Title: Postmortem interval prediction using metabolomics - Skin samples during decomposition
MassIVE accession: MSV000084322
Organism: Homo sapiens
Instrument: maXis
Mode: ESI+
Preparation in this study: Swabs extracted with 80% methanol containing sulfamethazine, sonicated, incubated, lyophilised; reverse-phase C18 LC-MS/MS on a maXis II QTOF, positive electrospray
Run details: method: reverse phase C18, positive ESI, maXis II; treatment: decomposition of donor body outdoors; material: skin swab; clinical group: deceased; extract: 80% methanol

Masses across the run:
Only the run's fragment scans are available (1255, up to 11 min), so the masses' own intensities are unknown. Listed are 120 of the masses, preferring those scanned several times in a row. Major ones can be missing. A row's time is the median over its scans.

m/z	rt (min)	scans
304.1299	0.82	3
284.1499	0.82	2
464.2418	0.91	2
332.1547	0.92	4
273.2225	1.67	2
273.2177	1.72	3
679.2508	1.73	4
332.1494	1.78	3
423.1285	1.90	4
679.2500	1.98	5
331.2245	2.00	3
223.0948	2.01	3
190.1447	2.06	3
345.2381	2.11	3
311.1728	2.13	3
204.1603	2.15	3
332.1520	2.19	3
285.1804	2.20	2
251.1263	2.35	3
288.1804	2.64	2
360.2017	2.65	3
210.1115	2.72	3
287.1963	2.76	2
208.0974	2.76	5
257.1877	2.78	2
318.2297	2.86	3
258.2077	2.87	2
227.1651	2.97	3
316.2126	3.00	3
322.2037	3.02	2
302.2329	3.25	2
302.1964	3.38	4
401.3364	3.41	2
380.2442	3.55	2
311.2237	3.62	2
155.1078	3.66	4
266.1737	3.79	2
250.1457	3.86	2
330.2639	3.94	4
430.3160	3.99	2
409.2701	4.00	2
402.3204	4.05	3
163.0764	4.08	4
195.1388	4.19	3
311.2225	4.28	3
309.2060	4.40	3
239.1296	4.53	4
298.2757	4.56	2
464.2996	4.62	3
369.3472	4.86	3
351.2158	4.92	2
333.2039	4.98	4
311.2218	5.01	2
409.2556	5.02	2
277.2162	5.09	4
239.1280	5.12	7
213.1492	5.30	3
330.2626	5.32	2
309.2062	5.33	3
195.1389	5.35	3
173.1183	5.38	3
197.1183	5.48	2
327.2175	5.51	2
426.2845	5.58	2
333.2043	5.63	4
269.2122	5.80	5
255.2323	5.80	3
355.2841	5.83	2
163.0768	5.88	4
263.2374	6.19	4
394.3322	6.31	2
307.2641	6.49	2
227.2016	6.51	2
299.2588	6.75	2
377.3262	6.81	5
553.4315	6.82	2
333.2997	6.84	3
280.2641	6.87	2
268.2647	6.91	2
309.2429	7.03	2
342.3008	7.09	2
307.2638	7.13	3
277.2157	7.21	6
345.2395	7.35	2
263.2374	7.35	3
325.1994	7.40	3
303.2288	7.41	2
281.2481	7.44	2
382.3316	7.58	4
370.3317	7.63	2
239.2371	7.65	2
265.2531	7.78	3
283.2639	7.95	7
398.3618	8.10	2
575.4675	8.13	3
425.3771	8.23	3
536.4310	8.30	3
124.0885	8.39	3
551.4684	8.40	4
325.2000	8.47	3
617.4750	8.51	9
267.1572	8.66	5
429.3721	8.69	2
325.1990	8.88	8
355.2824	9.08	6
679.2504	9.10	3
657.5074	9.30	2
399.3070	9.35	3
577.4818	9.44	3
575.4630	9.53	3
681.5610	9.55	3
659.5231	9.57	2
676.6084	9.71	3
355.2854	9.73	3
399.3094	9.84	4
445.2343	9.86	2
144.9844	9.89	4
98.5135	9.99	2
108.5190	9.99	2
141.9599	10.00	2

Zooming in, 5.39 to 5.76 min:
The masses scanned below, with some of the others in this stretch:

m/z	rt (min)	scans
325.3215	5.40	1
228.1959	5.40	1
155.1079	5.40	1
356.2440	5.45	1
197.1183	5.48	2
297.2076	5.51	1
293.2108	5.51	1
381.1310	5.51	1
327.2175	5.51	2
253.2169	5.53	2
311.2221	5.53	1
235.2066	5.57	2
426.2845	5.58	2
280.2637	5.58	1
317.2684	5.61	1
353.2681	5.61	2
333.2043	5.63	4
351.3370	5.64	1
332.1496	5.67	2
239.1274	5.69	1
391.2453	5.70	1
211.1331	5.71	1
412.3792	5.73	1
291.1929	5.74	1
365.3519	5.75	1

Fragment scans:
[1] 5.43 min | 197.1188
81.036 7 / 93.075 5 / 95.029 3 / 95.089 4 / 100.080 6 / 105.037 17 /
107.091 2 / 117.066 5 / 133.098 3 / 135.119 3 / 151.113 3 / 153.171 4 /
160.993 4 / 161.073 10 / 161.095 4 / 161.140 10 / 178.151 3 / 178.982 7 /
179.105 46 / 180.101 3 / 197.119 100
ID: Ion formula C11H17O3+; adduct and structure open. A better scan would help confirm this.

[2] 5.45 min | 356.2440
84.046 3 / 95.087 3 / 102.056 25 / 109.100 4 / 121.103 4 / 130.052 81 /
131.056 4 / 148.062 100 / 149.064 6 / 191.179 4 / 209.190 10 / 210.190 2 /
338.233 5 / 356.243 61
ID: Tentatively the lipid FA 14:1 amide of glutamic acid (C19H33NO5, [M+H]+). Estimated probability 0.66.
Peak assignments: 102.056 C4H8NO2+; 148.062 C5H10NO4+; 191.179 C14H23+; 209.190 C14H25O+; 338.233 C19H32NO4+; 356.243 C19H34NO5+ (precursor)

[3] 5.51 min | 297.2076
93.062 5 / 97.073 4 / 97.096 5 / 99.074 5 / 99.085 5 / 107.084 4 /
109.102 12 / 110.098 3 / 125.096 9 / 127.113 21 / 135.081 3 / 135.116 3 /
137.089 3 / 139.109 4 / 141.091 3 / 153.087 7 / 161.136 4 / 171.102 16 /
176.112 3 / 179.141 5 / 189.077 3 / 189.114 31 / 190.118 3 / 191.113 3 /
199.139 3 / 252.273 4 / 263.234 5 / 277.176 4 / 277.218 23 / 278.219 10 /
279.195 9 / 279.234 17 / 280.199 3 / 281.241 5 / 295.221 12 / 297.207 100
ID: Small ions: 127.113 C8H15O+, 110.098 C7H12N+, 109.102 C8H13+. Formula: undetermined. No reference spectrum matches.

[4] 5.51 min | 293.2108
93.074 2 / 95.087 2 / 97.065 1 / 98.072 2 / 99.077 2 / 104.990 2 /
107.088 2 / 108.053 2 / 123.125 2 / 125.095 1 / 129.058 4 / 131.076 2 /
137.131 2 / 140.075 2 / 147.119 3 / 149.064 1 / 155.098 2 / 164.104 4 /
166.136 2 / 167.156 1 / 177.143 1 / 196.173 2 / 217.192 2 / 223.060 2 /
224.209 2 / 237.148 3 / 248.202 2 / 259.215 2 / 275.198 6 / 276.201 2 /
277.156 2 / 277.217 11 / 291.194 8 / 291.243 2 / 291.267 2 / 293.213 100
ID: Best ion formula, uncertain: C18H29O3+.

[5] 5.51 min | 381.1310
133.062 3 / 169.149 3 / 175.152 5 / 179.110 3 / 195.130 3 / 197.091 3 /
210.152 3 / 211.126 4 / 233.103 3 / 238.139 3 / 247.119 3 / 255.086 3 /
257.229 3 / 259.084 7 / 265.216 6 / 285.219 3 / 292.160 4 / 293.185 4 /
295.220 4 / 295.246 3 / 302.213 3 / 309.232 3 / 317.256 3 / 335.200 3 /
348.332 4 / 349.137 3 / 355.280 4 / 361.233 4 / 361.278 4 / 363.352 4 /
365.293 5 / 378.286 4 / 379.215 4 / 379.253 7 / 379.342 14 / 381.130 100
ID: Best ion formula, uncertain: C20H22NaO6+. This ion alone may not settle the call.

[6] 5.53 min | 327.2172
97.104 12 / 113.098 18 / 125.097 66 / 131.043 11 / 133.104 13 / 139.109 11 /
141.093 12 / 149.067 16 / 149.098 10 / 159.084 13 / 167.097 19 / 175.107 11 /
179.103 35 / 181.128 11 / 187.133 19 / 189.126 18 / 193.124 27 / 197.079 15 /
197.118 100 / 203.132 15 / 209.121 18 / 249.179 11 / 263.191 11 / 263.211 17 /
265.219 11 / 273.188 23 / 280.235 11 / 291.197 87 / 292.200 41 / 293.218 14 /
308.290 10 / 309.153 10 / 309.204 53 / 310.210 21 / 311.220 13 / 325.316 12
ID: Precursor loses 2 H2O to 291.197, 3 H2O to 273.188. Small ions: 141.093 C8H13O2+. Formula: undetermined. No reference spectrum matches.

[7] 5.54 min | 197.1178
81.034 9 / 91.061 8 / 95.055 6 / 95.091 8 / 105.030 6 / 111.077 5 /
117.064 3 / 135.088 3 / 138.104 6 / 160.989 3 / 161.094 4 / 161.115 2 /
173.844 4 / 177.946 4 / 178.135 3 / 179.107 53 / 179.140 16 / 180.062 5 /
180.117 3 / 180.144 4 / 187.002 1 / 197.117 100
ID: Best ion formula, uncertain: C11H17O3+. Estimated probability 0.63.
Peak assignments: 81.034 C5H5O+; 179.107 C11H15O2+; 197.117 C11H17O3+ (precursor)
Possible structures for C11H16O3 [M+H]+ (probability): Loliolide, CC1(C)CC(O)CC2(C)OC(=O)C=C12 (22%); O=C1CCC2OC3(CCCCC3)OC12 (3%); other (75%)

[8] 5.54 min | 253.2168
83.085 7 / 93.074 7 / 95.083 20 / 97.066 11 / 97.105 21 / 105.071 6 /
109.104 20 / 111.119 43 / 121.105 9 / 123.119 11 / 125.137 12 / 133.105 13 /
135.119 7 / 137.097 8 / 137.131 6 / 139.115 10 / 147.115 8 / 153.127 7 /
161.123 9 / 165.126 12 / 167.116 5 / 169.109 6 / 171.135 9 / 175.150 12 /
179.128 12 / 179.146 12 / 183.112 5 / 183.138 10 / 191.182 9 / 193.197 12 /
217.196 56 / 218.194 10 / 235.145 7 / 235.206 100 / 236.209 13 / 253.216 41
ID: Ion formula C16H29O2+; adduct and structure open. A better scan would help confirm this. Estimated probability 0.98.
Peak assignments: 83.085 C6H11+; 97.066 C6H9O+; 105.071 C8H9+; 137.097 C9H13O+; 153.127 C10H17O+; 165.126 C11H17O+; 175.150 C13H19+; 183.138 C11H19O2+; 193.197 C14H25+; 217.196 C16H25+; 235.206 C16H27O+; 253.216 C16H29O2+ (precursor)

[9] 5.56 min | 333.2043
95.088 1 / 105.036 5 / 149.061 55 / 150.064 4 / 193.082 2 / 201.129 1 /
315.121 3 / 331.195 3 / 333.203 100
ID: Best ion formula, uncertain: C20H29O4+. A better scan would help confirm this. Estimated probability 0.75.
Peak assignments: 149.061 C9H9O2+; 333.203 C20H29O4+ (precursor)

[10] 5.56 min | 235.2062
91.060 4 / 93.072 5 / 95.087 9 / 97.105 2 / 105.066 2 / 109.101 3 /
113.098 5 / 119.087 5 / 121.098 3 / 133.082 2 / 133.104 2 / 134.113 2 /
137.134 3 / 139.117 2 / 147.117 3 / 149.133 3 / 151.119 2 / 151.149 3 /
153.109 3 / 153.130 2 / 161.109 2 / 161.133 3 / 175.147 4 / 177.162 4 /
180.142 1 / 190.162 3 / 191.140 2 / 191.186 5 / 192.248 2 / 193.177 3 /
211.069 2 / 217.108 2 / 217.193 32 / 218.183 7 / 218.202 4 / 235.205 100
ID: Best ion formula, uncertain: C16H27O+. Estimated probability 0.84.
Peak assignments: 95.087 C7H11+; 109.101 C8H13+; 119.087 C9H11+; 147.117 C11H15+; 149.133 C11H17+; 151.149 C11H19+; 161.133 C12H17+; 175.147 C13H19+; 217.193 C16H25+; 235.205 C16H27O+ (precursor)

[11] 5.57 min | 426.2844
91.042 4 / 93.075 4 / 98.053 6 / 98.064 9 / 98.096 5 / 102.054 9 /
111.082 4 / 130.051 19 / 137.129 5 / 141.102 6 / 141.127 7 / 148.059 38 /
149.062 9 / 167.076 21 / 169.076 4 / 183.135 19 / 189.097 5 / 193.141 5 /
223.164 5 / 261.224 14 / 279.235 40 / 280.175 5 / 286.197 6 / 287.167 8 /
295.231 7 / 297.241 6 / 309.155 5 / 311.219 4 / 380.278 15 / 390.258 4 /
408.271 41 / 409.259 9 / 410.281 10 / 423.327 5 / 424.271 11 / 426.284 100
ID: Ion C23H40NO6+, likely [M+H]+ of C23H39NO6; structure open. Estimated probability 0.79.
Peak assignments: 98.096 C6H12N+; 102.054 C4H8NO2+; 111.082 C7H11O+; 130.051 C5H8NO3+; 141.127 C9H17O+; 148.059 C5H10NO4+; 261.224 C18H29O+; 279.235 C18H31O2+; 280.175 C12H26NO6+; 297.241 C18H33O3+; 311.219 C18H31O4+; 380.278 C22H38NO4+; 408.271 C23H38NO5+; 409.259 C23H37O6+; 426.284 C23H40NO6+ (precursor)

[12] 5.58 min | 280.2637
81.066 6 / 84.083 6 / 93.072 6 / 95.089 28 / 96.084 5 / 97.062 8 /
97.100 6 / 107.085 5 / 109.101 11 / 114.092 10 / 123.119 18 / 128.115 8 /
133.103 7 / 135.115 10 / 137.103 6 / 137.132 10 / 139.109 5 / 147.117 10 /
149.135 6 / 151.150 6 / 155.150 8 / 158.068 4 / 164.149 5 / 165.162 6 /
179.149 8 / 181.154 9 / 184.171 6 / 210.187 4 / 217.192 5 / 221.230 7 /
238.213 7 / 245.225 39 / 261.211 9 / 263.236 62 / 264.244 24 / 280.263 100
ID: Best ion formula, uncertain: C18H34NO+. Estimated probability 0.87.
Peak assignments: 97.100 C7H13+; 107.085 C8H11+; 109.101 C8H13+; 114.092 C6H12NO+; 123.119 C9H15+; 133.103 C10H13+; 135.115 C10H15+; 137.132 C10H17+; 147.117 C11H15+; 151.150 C11H19+; 184.171 C11H22NO+; 210.187 C13H24NO+; 245.225 C18H29+; 263.236 C18H31O+; 280.263 C18H34NO+ (precursor)

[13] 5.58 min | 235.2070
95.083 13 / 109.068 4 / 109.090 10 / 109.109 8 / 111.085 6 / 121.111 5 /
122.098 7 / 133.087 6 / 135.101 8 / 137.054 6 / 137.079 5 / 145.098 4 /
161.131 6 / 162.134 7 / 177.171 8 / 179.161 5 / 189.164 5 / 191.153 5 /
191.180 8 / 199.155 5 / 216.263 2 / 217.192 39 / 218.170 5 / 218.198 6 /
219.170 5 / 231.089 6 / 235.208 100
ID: Ion formula C16H27O+; adduct and structure open. A better scan would help confirm this.

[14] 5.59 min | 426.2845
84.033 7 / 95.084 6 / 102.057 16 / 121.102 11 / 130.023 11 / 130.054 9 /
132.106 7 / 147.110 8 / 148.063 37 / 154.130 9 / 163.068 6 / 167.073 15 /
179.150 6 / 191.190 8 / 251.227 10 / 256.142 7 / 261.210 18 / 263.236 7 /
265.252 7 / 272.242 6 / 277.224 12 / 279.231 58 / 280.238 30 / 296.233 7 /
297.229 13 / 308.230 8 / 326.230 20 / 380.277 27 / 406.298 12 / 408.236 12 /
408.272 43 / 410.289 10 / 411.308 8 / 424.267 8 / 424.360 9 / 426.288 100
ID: Best ion formula, uncertain: C23H40NO6+. Estimated probability 0.63.
Peak assignments: 102.057 C4H8NO2+; 121.102 C9H13+; 263.236 C18H31O+; 265.252 C18H33O+; 279.231 C18H31O2+; 326.230 C18H32NO4+; 380.277 C22H38NO4+; 408.272 C23H38NO5+; 426.288 C23H40NO6+ (precursor)

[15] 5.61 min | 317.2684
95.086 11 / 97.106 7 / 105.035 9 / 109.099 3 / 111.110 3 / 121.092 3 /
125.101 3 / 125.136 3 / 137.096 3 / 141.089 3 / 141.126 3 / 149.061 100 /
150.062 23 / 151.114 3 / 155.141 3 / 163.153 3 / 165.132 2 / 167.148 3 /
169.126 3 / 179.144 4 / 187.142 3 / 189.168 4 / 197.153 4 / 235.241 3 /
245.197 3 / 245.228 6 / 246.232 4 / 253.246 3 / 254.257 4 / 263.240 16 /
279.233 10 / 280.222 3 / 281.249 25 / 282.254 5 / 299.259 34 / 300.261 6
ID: Ion C18H37O4+, likely [M+H]+ of C18H36O4; structure open.

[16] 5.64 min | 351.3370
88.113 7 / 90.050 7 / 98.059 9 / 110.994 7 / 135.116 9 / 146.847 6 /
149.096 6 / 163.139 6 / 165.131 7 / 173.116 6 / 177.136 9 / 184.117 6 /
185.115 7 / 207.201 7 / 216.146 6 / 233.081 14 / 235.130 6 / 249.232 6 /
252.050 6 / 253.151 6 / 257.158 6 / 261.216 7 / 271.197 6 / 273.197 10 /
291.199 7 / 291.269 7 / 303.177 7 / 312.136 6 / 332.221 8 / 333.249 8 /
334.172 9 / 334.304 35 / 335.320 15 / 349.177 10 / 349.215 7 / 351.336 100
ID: Ion formula C22H43N2O+; adduct and structure open. A better scan would help confirm this.

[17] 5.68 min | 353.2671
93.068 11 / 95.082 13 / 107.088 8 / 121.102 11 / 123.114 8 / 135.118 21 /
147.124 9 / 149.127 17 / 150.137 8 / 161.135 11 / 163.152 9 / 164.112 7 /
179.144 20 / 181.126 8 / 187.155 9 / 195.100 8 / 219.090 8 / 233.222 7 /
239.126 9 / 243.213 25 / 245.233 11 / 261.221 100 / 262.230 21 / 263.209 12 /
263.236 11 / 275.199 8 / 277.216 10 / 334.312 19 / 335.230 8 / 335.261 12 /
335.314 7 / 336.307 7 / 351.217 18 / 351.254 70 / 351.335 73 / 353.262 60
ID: Small ions: 149.127 C6H17N2O2+, 147.124 C5H15N4O+, 135.118 C10H15+, 121.102 C9H13+. Formula: undetermined. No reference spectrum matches.

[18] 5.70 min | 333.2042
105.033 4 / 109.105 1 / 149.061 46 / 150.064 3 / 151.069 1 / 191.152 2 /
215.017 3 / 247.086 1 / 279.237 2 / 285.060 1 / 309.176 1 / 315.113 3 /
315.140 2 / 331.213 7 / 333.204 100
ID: Best ion formula, uncertain: C20H29O4+. A better scan would help confirm this. Estimated probability 0.77.
Peak assignments: 105.033 C7H5O+; 149.061 C9H9O2+; 333.204 C20H29O4+ (precursor)

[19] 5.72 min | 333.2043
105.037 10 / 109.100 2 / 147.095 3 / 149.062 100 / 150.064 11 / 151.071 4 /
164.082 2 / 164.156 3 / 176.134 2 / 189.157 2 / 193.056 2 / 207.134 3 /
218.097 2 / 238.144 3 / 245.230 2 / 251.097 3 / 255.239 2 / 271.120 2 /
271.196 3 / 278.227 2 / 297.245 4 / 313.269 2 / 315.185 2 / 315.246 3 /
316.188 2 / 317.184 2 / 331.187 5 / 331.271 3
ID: Best ion formula, uncertain: C20H29O4+. A better scan would help confirm this. Some main peaks are unassigned, so the spectrum may be mixed.

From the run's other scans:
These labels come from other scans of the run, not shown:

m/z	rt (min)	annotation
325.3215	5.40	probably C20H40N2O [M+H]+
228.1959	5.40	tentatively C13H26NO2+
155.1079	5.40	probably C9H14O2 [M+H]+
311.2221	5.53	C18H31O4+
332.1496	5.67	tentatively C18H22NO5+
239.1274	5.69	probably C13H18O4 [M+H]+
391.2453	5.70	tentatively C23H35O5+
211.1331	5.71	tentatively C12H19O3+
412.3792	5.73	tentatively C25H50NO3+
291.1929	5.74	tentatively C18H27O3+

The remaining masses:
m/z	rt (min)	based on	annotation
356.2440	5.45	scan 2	tentatively FA 14:1 amide of glutamic acid, C19H33NO5 [M+H]+
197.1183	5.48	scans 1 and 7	probably C11H17O3+
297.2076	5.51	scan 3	unlabelled
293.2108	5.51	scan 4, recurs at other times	tentatively C18H29O3+ (perhaps background, or a peak's tail)
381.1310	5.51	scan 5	tentatively C20H22NaO6+
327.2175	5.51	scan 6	unlabelled
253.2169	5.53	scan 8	probably C16H29O2+
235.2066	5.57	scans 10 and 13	tentatively C16H27O+
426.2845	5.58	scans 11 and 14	probably C23H39NO6 [M+H]+
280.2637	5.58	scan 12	tentatively C18H34NO+
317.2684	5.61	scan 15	probably C18H36O4 [M+H]+
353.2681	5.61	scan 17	unlabelled
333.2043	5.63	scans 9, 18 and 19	tentatively C20H29O4+
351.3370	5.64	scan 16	probably C22H43N2O+
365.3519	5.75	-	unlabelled